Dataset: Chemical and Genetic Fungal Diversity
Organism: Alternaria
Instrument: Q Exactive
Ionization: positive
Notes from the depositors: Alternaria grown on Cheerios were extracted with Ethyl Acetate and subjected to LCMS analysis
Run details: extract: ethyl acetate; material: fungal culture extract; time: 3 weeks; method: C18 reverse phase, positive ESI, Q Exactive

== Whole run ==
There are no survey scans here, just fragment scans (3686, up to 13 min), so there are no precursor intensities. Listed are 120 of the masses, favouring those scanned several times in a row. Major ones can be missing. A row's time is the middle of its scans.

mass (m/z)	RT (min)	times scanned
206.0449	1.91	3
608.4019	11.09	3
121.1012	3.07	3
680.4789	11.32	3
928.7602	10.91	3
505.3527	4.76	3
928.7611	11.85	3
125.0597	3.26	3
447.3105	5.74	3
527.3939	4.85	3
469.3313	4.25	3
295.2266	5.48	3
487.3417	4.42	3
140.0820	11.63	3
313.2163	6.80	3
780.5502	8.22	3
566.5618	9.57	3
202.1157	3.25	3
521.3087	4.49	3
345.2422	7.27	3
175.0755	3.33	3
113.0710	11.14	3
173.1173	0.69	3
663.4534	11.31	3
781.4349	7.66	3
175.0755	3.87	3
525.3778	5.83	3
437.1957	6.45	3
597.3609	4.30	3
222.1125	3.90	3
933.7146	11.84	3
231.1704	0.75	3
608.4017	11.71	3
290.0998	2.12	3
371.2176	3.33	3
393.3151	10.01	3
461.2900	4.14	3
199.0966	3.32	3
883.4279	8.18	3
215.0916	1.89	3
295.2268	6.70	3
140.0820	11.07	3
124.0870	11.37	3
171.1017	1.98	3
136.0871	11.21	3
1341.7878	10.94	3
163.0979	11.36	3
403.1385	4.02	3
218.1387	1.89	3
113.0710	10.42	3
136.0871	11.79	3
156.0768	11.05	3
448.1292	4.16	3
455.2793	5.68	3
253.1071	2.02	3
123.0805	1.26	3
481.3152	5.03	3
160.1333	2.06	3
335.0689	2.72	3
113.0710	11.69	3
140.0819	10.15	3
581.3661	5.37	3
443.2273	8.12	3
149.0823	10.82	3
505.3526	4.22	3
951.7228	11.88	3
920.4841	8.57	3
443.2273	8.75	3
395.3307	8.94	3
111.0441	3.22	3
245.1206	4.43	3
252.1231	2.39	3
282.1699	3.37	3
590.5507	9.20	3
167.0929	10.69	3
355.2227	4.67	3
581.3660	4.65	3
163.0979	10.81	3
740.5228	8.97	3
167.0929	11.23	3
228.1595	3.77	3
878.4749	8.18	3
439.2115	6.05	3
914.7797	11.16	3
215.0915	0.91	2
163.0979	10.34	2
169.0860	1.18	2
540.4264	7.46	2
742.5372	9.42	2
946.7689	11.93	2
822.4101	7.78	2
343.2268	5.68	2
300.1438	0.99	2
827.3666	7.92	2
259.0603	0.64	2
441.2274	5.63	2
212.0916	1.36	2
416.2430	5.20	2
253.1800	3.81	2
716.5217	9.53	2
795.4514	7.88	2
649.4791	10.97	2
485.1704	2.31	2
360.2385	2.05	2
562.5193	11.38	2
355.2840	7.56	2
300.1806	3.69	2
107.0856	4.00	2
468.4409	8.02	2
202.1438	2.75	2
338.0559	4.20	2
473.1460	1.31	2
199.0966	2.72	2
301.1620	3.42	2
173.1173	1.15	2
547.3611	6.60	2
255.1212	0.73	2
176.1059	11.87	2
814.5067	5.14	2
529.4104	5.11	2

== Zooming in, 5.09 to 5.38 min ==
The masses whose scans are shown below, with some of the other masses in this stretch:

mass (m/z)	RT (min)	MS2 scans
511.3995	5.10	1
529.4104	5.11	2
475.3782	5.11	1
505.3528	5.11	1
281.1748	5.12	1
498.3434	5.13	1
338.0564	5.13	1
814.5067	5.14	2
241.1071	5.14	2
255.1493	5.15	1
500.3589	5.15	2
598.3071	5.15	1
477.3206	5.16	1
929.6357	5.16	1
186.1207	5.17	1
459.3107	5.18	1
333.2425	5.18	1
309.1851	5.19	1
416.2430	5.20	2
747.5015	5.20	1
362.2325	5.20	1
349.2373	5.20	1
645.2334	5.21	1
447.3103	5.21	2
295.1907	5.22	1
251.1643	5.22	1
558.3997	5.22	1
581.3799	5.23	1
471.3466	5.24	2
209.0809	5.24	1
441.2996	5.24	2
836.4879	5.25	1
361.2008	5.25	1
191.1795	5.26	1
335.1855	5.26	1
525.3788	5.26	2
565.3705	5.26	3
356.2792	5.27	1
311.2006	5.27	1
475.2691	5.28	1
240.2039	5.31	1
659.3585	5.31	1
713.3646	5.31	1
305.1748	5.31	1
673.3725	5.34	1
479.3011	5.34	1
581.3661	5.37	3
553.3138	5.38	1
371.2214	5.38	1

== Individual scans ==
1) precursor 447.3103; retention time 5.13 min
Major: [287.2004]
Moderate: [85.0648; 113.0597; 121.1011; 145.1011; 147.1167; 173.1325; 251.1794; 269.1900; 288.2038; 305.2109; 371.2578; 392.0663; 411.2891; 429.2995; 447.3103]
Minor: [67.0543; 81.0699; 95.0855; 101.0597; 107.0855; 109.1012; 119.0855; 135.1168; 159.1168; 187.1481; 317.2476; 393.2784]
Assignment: Ion formula C27H43O5+; adduct and structure open.
Fragment ions: 447.3103 = C27H43O5+ precursor | 429.2995 = C27H41O4+ (loss of H2O) | 411.2891 = C27H39O3+ (loss of 2 H2O) | 393.2784 = C27H37O2+ (loss of 3 H2O) | 371.2578 = C24H35O3+ (loss of C3H8O2) | 317.2476 = C21H33O2+ (loss of C6H10O3) | 305.2109 = C19H29O3+ (loss of C8H14O2) | 287.2004 = C19H27O2+ (loss of C8H16O3) | 269.1900 = C19H25O+ (loss of C8H18O4) | 187.1481 = C14H19+ | 173.1325 = C13H17+ | 159.1168 = C12H15+ | 147.1167 = C11H15+ | 145.1011 = C11H13+ | 135.1168 = C10H15+ | 119.0855 = C9H11+ | 113.0597 = C6H9O2+ | 109.1012 = C8H13+ | 107.0855 = C8H11+ | 101.0597 = C5H9O2+ | 95.0855 = C7H11+ | 85.0648 = C5H9O+ | 81.0699 = C6H9+ | 67.0543 = C5H7+

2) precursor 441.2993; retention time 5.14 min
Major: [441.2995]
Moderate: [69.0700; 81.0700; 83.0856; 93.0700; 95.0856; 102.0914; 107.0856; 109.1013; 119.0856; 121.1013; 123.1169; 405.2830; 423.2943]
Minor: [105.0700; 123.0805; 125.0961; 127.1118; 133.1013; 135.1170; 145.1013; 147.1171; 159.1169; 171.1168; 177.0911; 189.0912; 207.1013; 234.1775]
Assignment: Ion formula C28H41O4+; adduct and structure open.
Fragment ions: 441.2995 = C28H41O4+ precursor | 207.1013 = C12H15O3+ | 189.0912 = C12H13O2+ | 177.0911 = C11H13O2+ | 171.1168 = C13H15+ | 159.1169 = C12H15+ | 147.1171 = C11H15+ | 145.1013 = C11H13+ | 135.1170 = C10H15+ | 133.1013 = C10H13+ | 127.1118 = C8H15O+ | 125.0961 = C8H13O+ | 123.1169 = C9H15+ | 123.0805 = C8H11O+ | 119.0856 = C9H11+ | 109.1013 = C8H13+ | 107.0856 = C8H11+ | 105.0700 = C8H9+ | 95.0856 = C7H11+ | 93.0700 = C7H9+ | 83.0856 = C6H11+ | 81.0700 = C6H9+ | 69.0700 = C5H9+

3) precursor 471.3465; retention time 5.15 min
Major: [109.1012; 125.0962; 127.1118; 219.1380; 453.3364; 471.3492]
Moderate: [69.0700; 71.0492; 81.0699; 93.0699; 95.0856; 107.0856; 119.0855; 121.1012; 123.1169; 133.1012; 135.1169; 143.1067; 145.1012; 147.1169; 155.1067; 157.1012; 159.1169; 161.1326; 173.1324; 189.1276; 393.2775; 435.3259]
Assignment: Ion formula C30H47O4+; adduct and structure open.
Fragment ions: 471.3492 = C30H47O4+ precursor | 453.3364 = C30H45O3+ (loss of H2O) | 435.3259 = C30H43O2+ (loss of 2 H2O) | 219.1380 = C14H19O2+ | 189.1276 = C13H17O+ | 173.1324 = C13H17+ | 161.1326 = C12H17+ | 159.1169 = C12H15+ | 157.1012 = C12H13+ | 155.1067 = C9H15O2+ | 147.1169 = C11H15+ | 145.1012 = C11H13+ | 143.1067 = C8H15O2+ | 135.1169 = C10H15+ | 133.1012 = C10H13+ | 127.1118 = C8H15O+ | 125.0962 = C8H13O+ | 123.1169 = C9H15+ | 119.0855 = C9H11+ | 109.1012 = C8H13+ | 107.0856 = C8H11+ | 95.0856 = C7H11+ | 93.0699 = C7H9+ | 81.0699 = C6H9+ | 71.0492 = C4H7O+ | 69.0700 = C5H9+

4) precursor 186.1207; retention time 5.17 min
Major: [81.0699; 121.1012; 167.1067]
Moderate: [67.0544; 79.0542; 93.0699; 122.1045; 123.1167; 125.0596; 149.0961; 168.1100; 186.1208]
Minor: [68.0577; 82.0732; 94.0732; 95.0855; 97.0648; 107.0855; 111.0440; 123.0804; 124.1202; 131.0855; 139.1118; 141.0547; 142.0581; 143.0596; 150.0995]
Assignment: Ion C10H17O3+, likely [M+H]+ of C10H16O3; structure open. What was isolated is the M+1 isotope of that ion.

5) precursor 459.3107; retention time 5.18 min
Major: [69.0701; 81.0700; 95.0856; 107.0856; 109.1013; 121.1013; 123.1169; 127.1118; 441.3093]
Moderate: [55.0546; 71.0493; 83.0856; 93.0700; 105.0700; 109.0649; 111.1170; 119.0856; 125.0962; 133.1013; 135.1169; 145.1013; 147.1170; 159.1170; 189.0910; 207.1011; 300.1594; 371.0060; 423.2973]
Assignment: Ion C28H43O5+, likely [M+H]+ of C28H42O5; structure open.
Fragment ions: 207.1011 = C12H15O3+ | 189.0910 = C12H13O2+ | 159.1170 = C12H15+ | 147.1170 = C11H15+ | 145.1013 = C11H13+ | 135.1169 = C10H15+ | 133.1013 = C10H13+ | 127.1118 = C8H15O+ | 125.0962 = C8H13O+ | 123.1169 = C9H15+ | 119.0856 = C9H11+ | 111.1170 = C8H15+ | 109.1013 = C8H13+ | 109.0649 = C7H9O+ | 107.0856 = C8H11+ | 105.0700 = C8H9+ | 95.0856 = C7H11+ | 93.0700 = C7H9+ | 83.0856 = C6H11+ | 81.0700 = C6H9+ | 71.0493 = C4H7O+ | 69.0701 = C5H9+ | 55.0546 = C4H7+

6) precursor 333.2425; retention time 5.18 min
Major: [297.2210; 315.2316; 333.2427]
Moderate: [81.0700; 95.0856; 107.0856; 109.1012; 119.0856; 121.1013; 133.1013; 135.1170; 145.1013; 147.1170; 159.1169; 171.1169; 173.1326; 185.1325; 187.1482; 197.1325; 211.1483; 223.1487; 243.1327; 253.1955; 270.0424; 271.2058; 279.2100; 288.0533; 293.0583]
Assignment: Ion formula C21H33O3+; adduct and structure open.
Fragment ions: 333.2427 = C21H33O3+ precursor | 315.2316 = C21H31O2+ (loss of H2O) | 297.2210 = C21H29O+ (loss of 2 H2O) | 279.2100 = C21H27+ (loss of 3 H2O) | 271.2058 = C19H27O+ (loss of C2H6O2) | 253.1955 = C19H25+ | 187.1482 = C14H19+ (loss of C7H14O3) | 185.1325 = C14H17+ (loss of C7H16O3) | 173.1326 = C13H17+ (loss of C8H16O3) | 171.1169 = C13H15+ (loss of C8H18O3) | 159.1169 = C12H15+ (loss of C9H18O3) | 147.1170 = C11H15+ (loss of C10H18O3) | 145.1013 = C11H13+ (loss of C10H20O3) | 135.1170 = C10H15+ (loss of C11H18O3) | 133.1013 = C10H13+ | 119.0856 = C9H11+ | 109.1012 = C8H13+ | 107.0856 = C8H11+ | 95.0856 = C7H11+ | 81.0700 = C6H9+
Possible structures for C21H32O3 [M+H]+ (probability): CC(O)C1CCC2C3=CC=C4CC(O)CC(O)C4(C)C3CCC21C, p=0.16 | CC(O)C1CCC2C3=CC=C4CC(O)CCC4(C)C3C(O)CC21C, p=0.13 | CC(O)C1=CCC2C3CC=C4C(O)C(O)CCC4(C)C3CCC12C, p=0.06 | CC(=O)C1CCC2C3CC(O)C4CC(O)CCC4(C)C3=CCC12C, p=0.04 | not listed, p=0.61

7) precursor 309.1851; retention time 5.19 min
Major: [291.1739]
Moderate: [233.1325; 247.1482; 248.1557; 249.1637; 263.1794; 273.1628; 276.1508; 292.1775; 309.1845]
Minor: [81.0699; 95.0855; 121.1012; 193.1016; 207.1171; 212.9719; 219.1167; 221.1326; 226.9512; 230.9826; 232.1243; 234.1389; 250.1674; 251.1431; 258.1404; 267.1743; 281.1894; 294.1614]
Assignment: Ion formula C21H25O2+; adduct and structure open.
Fragment ions: 309.1845 = C21H25O2+ precursor | 291.1739 = C21H23O+ (loss of H2O) | 281.1894 = C20H25O+ (loss of CO) | 276.1508 = C20H20O+• | 263.1794 = C20H23+ (loss of CH2O2) | 251.1431 = C18H19O+ (loss of C3H6O) | 249.1637 = C19H21+ (loss of C2H4O2) | 248.1557 = C19H20+• | 247.1482 = C19H19+ (loss of C2H6O2) | 233.1325 = C18H17+ (loss of C3H8O2) | 221.1326 = C17H17+ (loss of C4H8O2) | 207.1171 = C16H15+ (loss of C5H10O2)

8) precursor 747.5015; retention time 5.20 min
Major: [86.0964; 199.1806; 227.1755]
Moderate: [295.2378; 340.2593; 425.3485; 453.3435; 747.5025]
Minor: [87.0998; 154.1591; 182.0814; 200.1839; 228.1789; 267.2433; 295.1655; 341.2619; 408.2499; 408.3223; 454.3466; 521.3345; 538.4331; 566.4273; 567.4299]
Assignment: Ion C39H67N6O8+, likely [M+H]+ of C39H66N6O8; structure open. Likely class: Polypeptides.
Fragment ions: 747.5025 = C39H67N6O8+ precursor | 566.4273 = C30H56N5O5+ (loss of C9H11NO3) | 521.3345 = C27H45N4O6+ | 425.3485 = C23H45N4O3+ | 408.3223 = C23H42N3O3+ | 340.2593 = C18H34N3O3+ | 295.2378 = C17H31N2O2+ | 295.1655 = C15H23N2O4+ | 267.2433 = C16H31N2O+ | 227.1755 = C12H23N2O2+ | 199.1806 = C11H23N2O+ | 182.0814 = C9H12NO3+ | 86.0964 = C5H12N+

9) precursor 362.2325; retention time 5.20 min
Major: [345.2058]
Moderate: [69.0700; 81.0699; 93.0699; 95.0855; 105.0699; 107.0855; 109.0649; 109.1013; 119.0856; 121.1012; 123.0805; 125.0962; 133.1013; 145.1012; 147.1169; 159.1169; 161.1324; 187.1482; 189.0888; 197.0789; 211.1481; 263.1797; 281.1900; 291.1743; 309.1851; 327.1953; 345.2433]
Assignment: Ion C21H32NO4+, likely [M+NH4]+ of C21H28O4; structure open.
Fragment ions: 345.2058 = C21H29O4+ (loss of NH3) | 327.1953 = C21H27O3+ (loss of H2O + NH3) | 309.1851 = C21H25O2+ (loss of 2 H2O + NH3) | 291.1743 = C21H23O+ | 281.1900 = C20H25O+ | 263.1797 = C20H23+ | 211.1481 = C16H19+ (loss of C5H13NO4) | 187.1482 = C14H19+ (loss of C7H13NO4) | 161.1324 = C12H17+ | 159.1169 = C12H15+ | 147.1169 = C11H15+ | 145.1012 = C11H13+ | 133.1013 = C10H13+ | 125.0962 = C8H13O+ | 123.0805 = C8H11O+ | 119.0856 = C9H11+ | 109.1013 = C8H13+ | 109.0649 = C7H9O+ | 107.0855 = C8H11+ | 105.0699 = C8H9+ | 95.0855 = C7H11+ | 93.0699 = C7H9+ | 81.0699 = C6H9+ | 69.0700 = C5H9+
Possible structures for C21H28O4 [M+NH4]+ (probability): CC12CC(=O)C3C(CCC4CC(O)CCC43C)C1CC1OC(=O)C=C12, p=0.07 | Formebolone, CC12C=C(C=O)C(=O)C=C1CCC1C2C(O)CC2(C)C1CCC2(C)O, p=0.03 | not listed, p=0.90

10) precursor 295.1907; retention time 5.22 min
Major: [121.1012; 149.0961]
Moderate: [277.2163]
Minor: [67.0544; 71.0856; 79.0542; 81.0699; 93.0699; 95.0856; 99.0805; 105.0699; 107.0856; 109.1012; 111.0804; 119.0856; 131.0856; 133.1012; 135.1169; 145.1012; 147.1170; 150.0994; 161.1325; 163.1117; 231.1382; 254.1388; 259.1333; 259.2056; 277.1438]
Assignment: Ion formula C17H27O4+; adduct and structure open.
Fragment ions: 231.1382 = C15H19O2+ | 163.1117 = C11H15O+ (loss of C6H12O3) | 149.0961 = C10H13O+ (loss of C7H14O3) | 145.1012 = C11H13+ (loss of C6H14O4) | 135.1169 = C10H15+ (loss of C7H12O4) | 133.1012 = C10H13+ (loss of C7H14O4) | 131.0856 = C10H11+ (loss of C7H16O4) | 111.0804 = C7H11O+ (loss of C10H16O3) | 109.1012 = C8H13+ (loss of C9H14O4) | 107.0856 = C8H11+ (loss of C9H16O4) | 105.0699 = C8H9+ (loss of C9H18O4) | 99.0805 = C6H11O+ (loss of C11H16O3) | 95.0856 = C7H11+ | 93.0699 = C7H9+ | 81.0699 = C6H9+ | 71.0856 = C5H11+ | 67.0544 = C5H7+

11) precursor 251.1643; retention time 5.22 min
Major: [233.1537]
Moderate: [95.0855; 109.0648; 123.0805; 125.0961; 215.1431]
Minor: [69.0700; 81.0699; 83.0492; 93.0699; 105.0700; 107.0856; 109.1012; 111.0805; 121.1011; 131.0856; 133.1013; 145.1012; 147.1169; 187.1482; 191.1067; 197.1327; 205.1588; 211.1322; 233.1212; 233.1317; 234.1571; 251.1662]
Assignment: Ion C15H23O3+, likely [M+H]+ of C15H22O3; structure open.
Fragment ions: 251.1662 = C15H23O3+ precursor | 233.1537 = C15H21O2+ (loss of H2O) | 215.1431 = C15H19O+ (loss of 2 H2O) | 205.1588 = C14H21O+ (loss of CH2O2) | 187.1482 = C14H19+ (loss of CH2O2 + H2O) | 147.1169 = C11H15+ (loss of C4H8O3) | 133.1013 = C10H13+ (loss of C5H10O3) | 131.0856 = C10H11+ (loss of C5H12O3) | 125.0961 = C8H13O+ (loss of C7H10O2) | 123.0805 = C8H11O+ (loss of C7H12O2) | 111.0805 = C7H11O+ (loss of C8H12O2) | 109.1012 = C8H13+ (loss of C7H10O3) | 109.0648 = C7H9O+ (loss of C8H14O2) | 107.0856 = C8H11+ (loss of C7H12O3) | 105.0700 = C8H9+ (loss of C7H14O3) | 95.0855 = C7H11+ (loss of C8H12O3) | 93.0699 = C7H9+ (loss of C8H14O3) | 81.0699 = C6H9+ (loss of C9H14O3) | 69.0700 = C5H9+ (loss of C10H14O3)

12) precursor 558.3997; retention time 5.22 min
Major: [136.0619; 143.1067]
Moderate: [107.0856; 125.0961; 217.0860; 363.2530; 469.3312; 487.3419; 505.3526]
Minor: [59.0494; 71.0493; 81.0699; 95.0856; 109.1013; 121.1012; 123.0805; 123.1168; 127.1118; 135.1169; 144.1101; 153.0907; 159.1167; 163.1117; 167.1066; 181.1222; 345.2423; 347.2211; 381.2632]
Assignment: Tentative composition C30H56NO8+.
Fragment ions: 505.3526 = C30H49O6+ (loss of 2 H2O + NH3) | 487.3419 = C30H47O5+ | 469.3312 = C30H45O4+ | 381.2632 = C22H37O5+ (loss of C8H19NO3) | 217.0860 = C13H13O3+ | 181.1222 = C11H17O2+ | 167.1066 = C10H15O2+ | 163.1117 = C11H15O+ | 153.0907 = C9H13O2+ | 143.1067 = C8H15O2+ | 135.1169 = C10H15+ | 127.1118 = C8H15O+ | 125.0961 = C8H13O+ | 123.1168 = C9H15+ | 123.0805 = C8H11O+ | 109.1013 = C8H13+ | 107.0856 = C8H11+ | 95.0856 = C7H11+ | 81.0699 = C6H9+ | 71.0493 = C4H7O+ | 59.0494 = C3H7O+

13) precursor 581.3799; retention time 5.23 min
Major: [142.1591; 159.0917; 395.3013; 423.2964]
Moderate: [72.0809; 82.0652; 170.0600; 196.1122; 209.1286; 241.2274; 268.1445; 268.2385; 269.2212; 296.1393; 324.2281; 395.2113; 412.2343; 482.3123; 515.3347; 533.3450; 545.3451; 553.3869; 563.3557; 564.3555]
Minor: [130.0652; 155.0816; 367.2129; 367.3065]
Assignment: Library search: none. Tentative formulas, best first: C32H49N6O4+ 0.09. Fragments with one fitting formula: 159.0917 C10H11N2+, 155.0816 C7H11N2O2+, 142.1591 C9H20N+, 130.0652 C9H8N+, 82.0652 C5H8N+, 72.0809 C4H10N+.

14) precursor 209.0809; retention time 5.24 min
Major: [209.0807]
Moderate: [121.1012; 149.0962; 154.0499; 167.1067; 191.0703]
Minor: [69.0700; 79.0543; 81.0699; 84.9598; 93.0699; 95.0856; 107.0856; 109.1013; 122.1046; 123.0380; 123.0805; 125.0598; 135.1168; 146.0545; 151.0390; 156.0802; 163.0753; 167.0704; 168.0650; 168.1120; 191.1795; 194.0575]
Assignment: Ion C11H13O4+, likely [M+H]+ of C11H12O4; structure open.
Fragment ions: 209.0807 = C11H13O4+ precursor | 194.0575 = C10H10O4+• | 191.0703 = C11H11O3+ (loss of H2O) | 167.0704 = C9H11O3+ (loss of C2H2O) | 163.0753 = C10H11O2+ (loss of CH2O2) | 151.0390 = C8H7O3+ (loss of C3H6O) | 125.0598 = C7H9O2+ (loss of C4H4O2) | 123.0805 = C8H11O+ (loss of C3H2O3) | 109.1013 = C8H13+ (loss of C3O4) | 107.0856 = C8H11+ (loss of C3H2O4) | 95.0856 = C7H11+ (loss of C4H2O4) | 93.0699 = C7H9+ (loss of C4H4O4) | 81.0699 = C6H9+ (loss of C5H4O4) | 79.0543 = C6H7+ (loss of C5H6O4) | 69.0700 = C5H9+ (loss of C6H4O4)

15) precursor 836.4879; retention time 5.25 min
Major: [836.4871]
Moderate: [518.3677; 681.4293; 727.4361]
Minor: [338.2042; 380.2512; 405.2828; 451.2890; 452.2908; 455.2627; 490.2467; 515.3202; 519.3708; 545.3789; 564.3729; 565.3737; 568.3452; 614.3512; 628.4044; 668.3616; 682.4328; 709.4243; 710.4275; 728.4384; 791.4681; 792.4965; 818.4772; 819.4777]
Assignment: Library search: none. No formula scored well. Neutral losses: H2O to 818.4772, CO2 to 792.4965, CH3NO to 791.4681.

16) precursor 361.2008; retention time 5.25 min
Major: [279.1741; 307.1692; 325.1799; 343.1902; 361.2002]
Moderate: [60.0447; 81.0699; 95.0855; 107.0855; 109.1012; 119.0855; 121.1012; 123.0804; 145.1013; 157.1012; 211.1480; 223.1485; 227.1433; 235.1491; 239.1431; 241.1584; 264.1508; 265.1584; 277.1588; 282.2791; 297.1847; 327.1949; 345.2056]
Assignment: Ion formula C21H29O5+; adduct and structure open.
Fragment ions: 361.2002 = C21H29O5+ precursor | 343.1902 = C21H27O4+ (loss of H2O) | 325.1799 = C21H25O3+ (loss of 2 H2O) | 307.1692 = C21H23O2+ (loss of 3 H2O) | 297.1847 = C20H25O2+ (loss of CH2O2 + H2O) | 279.1741 = C20H23O+ | 277.1588 = C20H21O+ | 265.1584 = C19H21O+ | 264.1508 = C19H20O+• | 241.1584 = C17H21O+ (loss of C4H8O4) | 239.1431 = C17H19O+ (loss of C4H10O4) | 235.1491 = C18H19+ | 227.1433 = C16H19O+ (loss of C5H10O4) | 223.1485 = C17H19+ (loss of C4H10O5) | 211.1480 = C16H19+ (loss of C5H10O5) | 157.1012 = C12H13+ | 145.1013 = C11H13+ | 123.0804 = C8H11O+ | 119.0855 = C9H11+ | 109.1012 = C8H13+ | 107.0855 = C8H11+ | 95.0855 = C7H11+ | 81.0699 = C6H9+
Possible structures for C21H28O5 [M+H]+ (probability): Roxibolone, CC12C=C(C(=O)O)C(=O)C=C1CCC1C2C(O)CC2(C)C1CCC2(C)O, p=0.40 | not listed, p=0.60

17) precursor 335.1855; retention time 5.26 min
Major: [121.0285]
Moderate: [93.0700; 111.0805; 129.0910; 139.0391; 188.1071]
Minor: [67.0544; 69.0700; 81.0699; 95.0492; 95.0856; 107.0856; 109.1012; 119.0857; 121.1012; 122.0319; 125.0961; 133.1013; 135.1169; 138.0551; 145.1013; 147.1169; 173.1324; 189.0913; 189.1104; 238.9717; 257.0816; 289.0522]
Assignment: Ion C19H27O5+, likely [M+H]+ of C19H26O5; structure open.
Fragment ions: 189.0913 = C12H13O2+ (loss of C7H14O3) | 147.1169 = C11H15+ (loss of C8H12O5) | 139.0391 = C7H7O3+ (loss of C12H20O2) | 129.0910 = C7H13O2+ | 125.0961 = C8H13O+ | 121.0285 = C7H5O2+ | 119.0857 = C9H11+ | 111.0805 = C7H11O+ | 109.1012 = C8H13+ | 107.0856 = C8H11+ | 95.0856 = C7H11+ | 95.0492 = C6H7O+ | 93.0700 = C7H9+ | 81.0699 = C6H9+ | 69.0700 = C5H9+ | 67.0544 = C5H7+

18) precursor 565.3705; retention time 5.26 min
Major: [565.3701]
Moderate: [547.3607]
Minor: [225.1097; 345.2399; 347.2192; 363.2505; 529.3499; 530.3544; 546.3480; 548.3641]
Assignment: Ion C30H54NaO8+, likely [M+Na]+ of C30H54O8; structure open. Likely class: Prenol lipids.
Fragment ions: 565.3701 = C30H54NaO8+ precursor | 547.3607 = C30H52NaO7+ (loss of H2O) | 347.2192 = C19H32NaO4+ | 345.2399 = C20H34NaO3+ | 225.1097 = C10H18NaO4+

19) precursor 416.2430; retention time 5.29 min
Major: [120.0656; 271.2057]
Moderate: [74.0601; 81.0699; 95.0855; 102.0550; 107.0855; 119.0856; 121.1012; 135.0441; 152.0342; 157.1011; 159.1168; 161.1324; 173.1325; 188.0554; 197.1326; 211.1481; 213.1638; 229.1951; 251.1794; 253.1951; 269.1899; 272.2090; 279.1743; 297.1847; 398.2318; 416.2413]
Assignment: Ion formula C24H34NO5+; adduct and structure open.
Fragment ions: 416.2413 = C24H34NO5+ precursor | 398.2318 = C24H32NO4+ (loss of H2O) | 297.1847 = C20H25O2+ (loss of C4H9NO3) | 279.1743 = C20H23O+ (loss of C4H11NO4) | 271.2057 = C19H27O+ (loss of C5H7NO4) | 269.1899 = C19H25O+ (loss of C5H9NO4) | 253.1951 = C19H25+ (loss of C5H9NO5) | 251.1794 = C19H23+ (loss of C5H11NO5) | 229.1951 = C17H25+ (loss of C7H9NO5) | 213.1638 = C16H21+ | 211.1481 = C16H19+ | 197.1326 = C15H17+ | 188.0554 = C7H10NO5+ | 173.1325 = C13H17+ | 161.1324 = C12H17+ | 159.1168 = C12H15+ | 157.1011 = C12H13+ | 152.0342 = C7H6NO3+ | 135.0441 = C8H7O2+ | 120.0656 = C4H10NO3+ | 119.0856 = C9H11+ | 107.0855 = C8H11+ | 102.0550 = C4H8NO2+ | 95.0855 = C7H11+ | 81.0699 = C6H9+ | 74.0601 = C3H8NO+

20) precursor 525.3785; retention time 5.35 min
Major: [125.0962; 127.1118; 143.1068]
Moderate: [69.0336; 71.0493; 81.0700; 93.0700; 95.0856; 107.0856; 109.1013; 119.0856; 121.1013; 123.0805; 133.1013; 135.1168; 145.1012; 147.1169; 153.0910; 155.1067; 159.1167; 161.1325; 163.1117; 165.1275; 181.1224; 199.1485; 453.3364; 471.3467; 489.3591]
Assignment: Ion C30H53O7+, likely [M+H]+ of C30H52O7; structure open. Likely class: Prenol lipids.
Fragment ions: 489.3591 = C30H49O5+ (loss of 2 H2O) | 471.3467 = C30H47O4+ (loss of 3 H2O) | 453.3364 = C30H45O3+ | 199.1485 = C15H19+ | 181.1224 = C11H17O2+ | 165.1275 = C11H17O+ | 163.1117 = C11H15O+ | 161.1325 = C12H17+ | 159.1167 = C12H15+ | 155.1067 = C9H15O2+ | 153.0910 = C9H13O2+ | 147.1169 = C11H15+ | 145.1012 = C11H13+ | 143.1068 = C8H15O2+ | 135.1168 = C10H15+ | 133.1013 = C10H13+ | 127.1118 = C8H15O+ | 125.0962 = C8H13O+ | 123.0805 = C8H11O+ | 119.0856 = C9H11+ | 109.1013 = C8H13+ | 107.0856 = C8H11+ | 95.0856 = C7H11+ | 93.0700 = C7H9+ | 81.0700 = C6H9+ | 71.0493 = C4H7O+ | 69.0336 = C4H5O+
Possible structures for C30H52O7 [M+H]+ (probability): Pseudodehydrothyrsiferol, C=C(CCC(O)C1(C)CCC(C(C)(C)O)O1)C1CCC2OC(C3(C)CCC(C(C)(C)O)O3)CCC2(C)O1, p=0.08 | CC(CO)C1CCC(C)(C2CCC(C)(C3CCC(C4(C)CCC(C5(C)CCC(C(C)(C)O)O5)O4)O3)O2)O1, p=0.03 | not listed, p=0.89

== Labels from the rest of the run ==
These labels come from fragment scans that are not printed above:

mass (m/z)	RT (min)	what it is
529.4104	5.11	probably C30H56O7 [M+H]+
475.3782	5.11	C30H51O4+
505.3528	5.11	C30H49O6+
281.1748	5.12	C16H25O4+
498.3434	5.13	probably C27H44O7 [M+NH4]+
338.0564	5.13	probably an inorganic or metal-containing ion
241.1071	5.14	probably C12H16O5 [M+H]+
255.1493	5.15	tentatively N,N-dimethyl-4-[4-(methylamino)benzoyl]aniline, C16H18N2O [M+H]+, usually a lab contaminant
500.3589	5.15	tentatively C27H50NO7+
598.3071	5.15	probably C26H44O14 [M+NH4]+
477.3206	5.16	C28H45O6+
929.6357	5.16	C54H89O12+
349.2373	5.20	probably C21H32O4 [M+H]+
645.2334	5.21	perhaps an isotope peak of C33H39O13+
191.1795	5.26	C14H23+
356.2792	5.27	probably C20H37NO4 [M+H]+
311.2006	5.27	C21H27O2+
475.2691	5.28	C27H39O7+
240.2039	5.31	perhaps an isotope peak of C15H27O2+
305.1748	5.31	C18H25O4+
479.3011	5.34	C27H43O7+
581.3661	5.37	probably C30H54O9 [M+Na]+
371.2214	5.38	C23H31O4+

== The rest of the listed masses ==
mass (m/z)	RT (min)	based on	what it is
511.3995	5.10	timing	probably [M+H-H2O]+ of the molecule that gives 529.4104 (C30H56O7)
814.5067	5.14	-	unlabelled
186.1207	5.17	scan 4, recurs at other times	perhaps an isotope peak of C10H17O3+ (perhaps background, or a peak's tail)
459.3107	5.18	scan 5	probably C28H42O5 [M+H]+
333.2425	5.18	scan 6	C21H33O3+
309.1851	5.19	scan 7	C21H25O2+
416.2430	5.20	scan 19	C24H34NO5+
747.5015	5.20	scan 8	probably C39H66N6O8 [M+H]+
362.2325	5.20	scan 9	probably C21H28O4 [M+NH4]+
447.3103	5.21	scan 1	C27H43O5+
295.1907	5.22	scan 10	C17H27O4+
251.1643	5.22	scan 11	probably C15H22O3 [M+H]+
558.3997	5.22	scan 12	tentatively C30H56NO8+
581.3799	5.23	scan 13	unlabelled
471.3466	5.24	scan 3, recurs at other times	C30H47O4+ (perhaps background, or a peak's tail)
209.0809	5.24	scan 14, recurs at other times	probably C11H12O4 [M+H]+ (perhaps background, or a peak's tail)
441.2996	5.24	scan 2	C28H41O4+
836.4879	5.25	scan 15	unlabelled
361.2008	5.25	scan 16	C21H29O5+
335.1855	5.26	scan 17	probably C19H26O5 [M+H]+
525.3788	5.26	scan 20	probably C30H52O7 [M+H]+
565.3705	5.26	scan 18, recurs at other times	probably C30H54O8 [M+Na]+ (perhaps background, or a peak's tail)
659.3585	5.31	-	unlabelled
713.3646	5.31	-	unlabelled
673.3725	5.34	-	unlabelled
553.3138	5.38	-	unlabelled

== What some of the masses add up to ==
- At 5.11 min, 2 masses probably come from one molecule, C30H56O7: 529.4104 [M+H]+ and 511.3995 [M+H-H2O]+.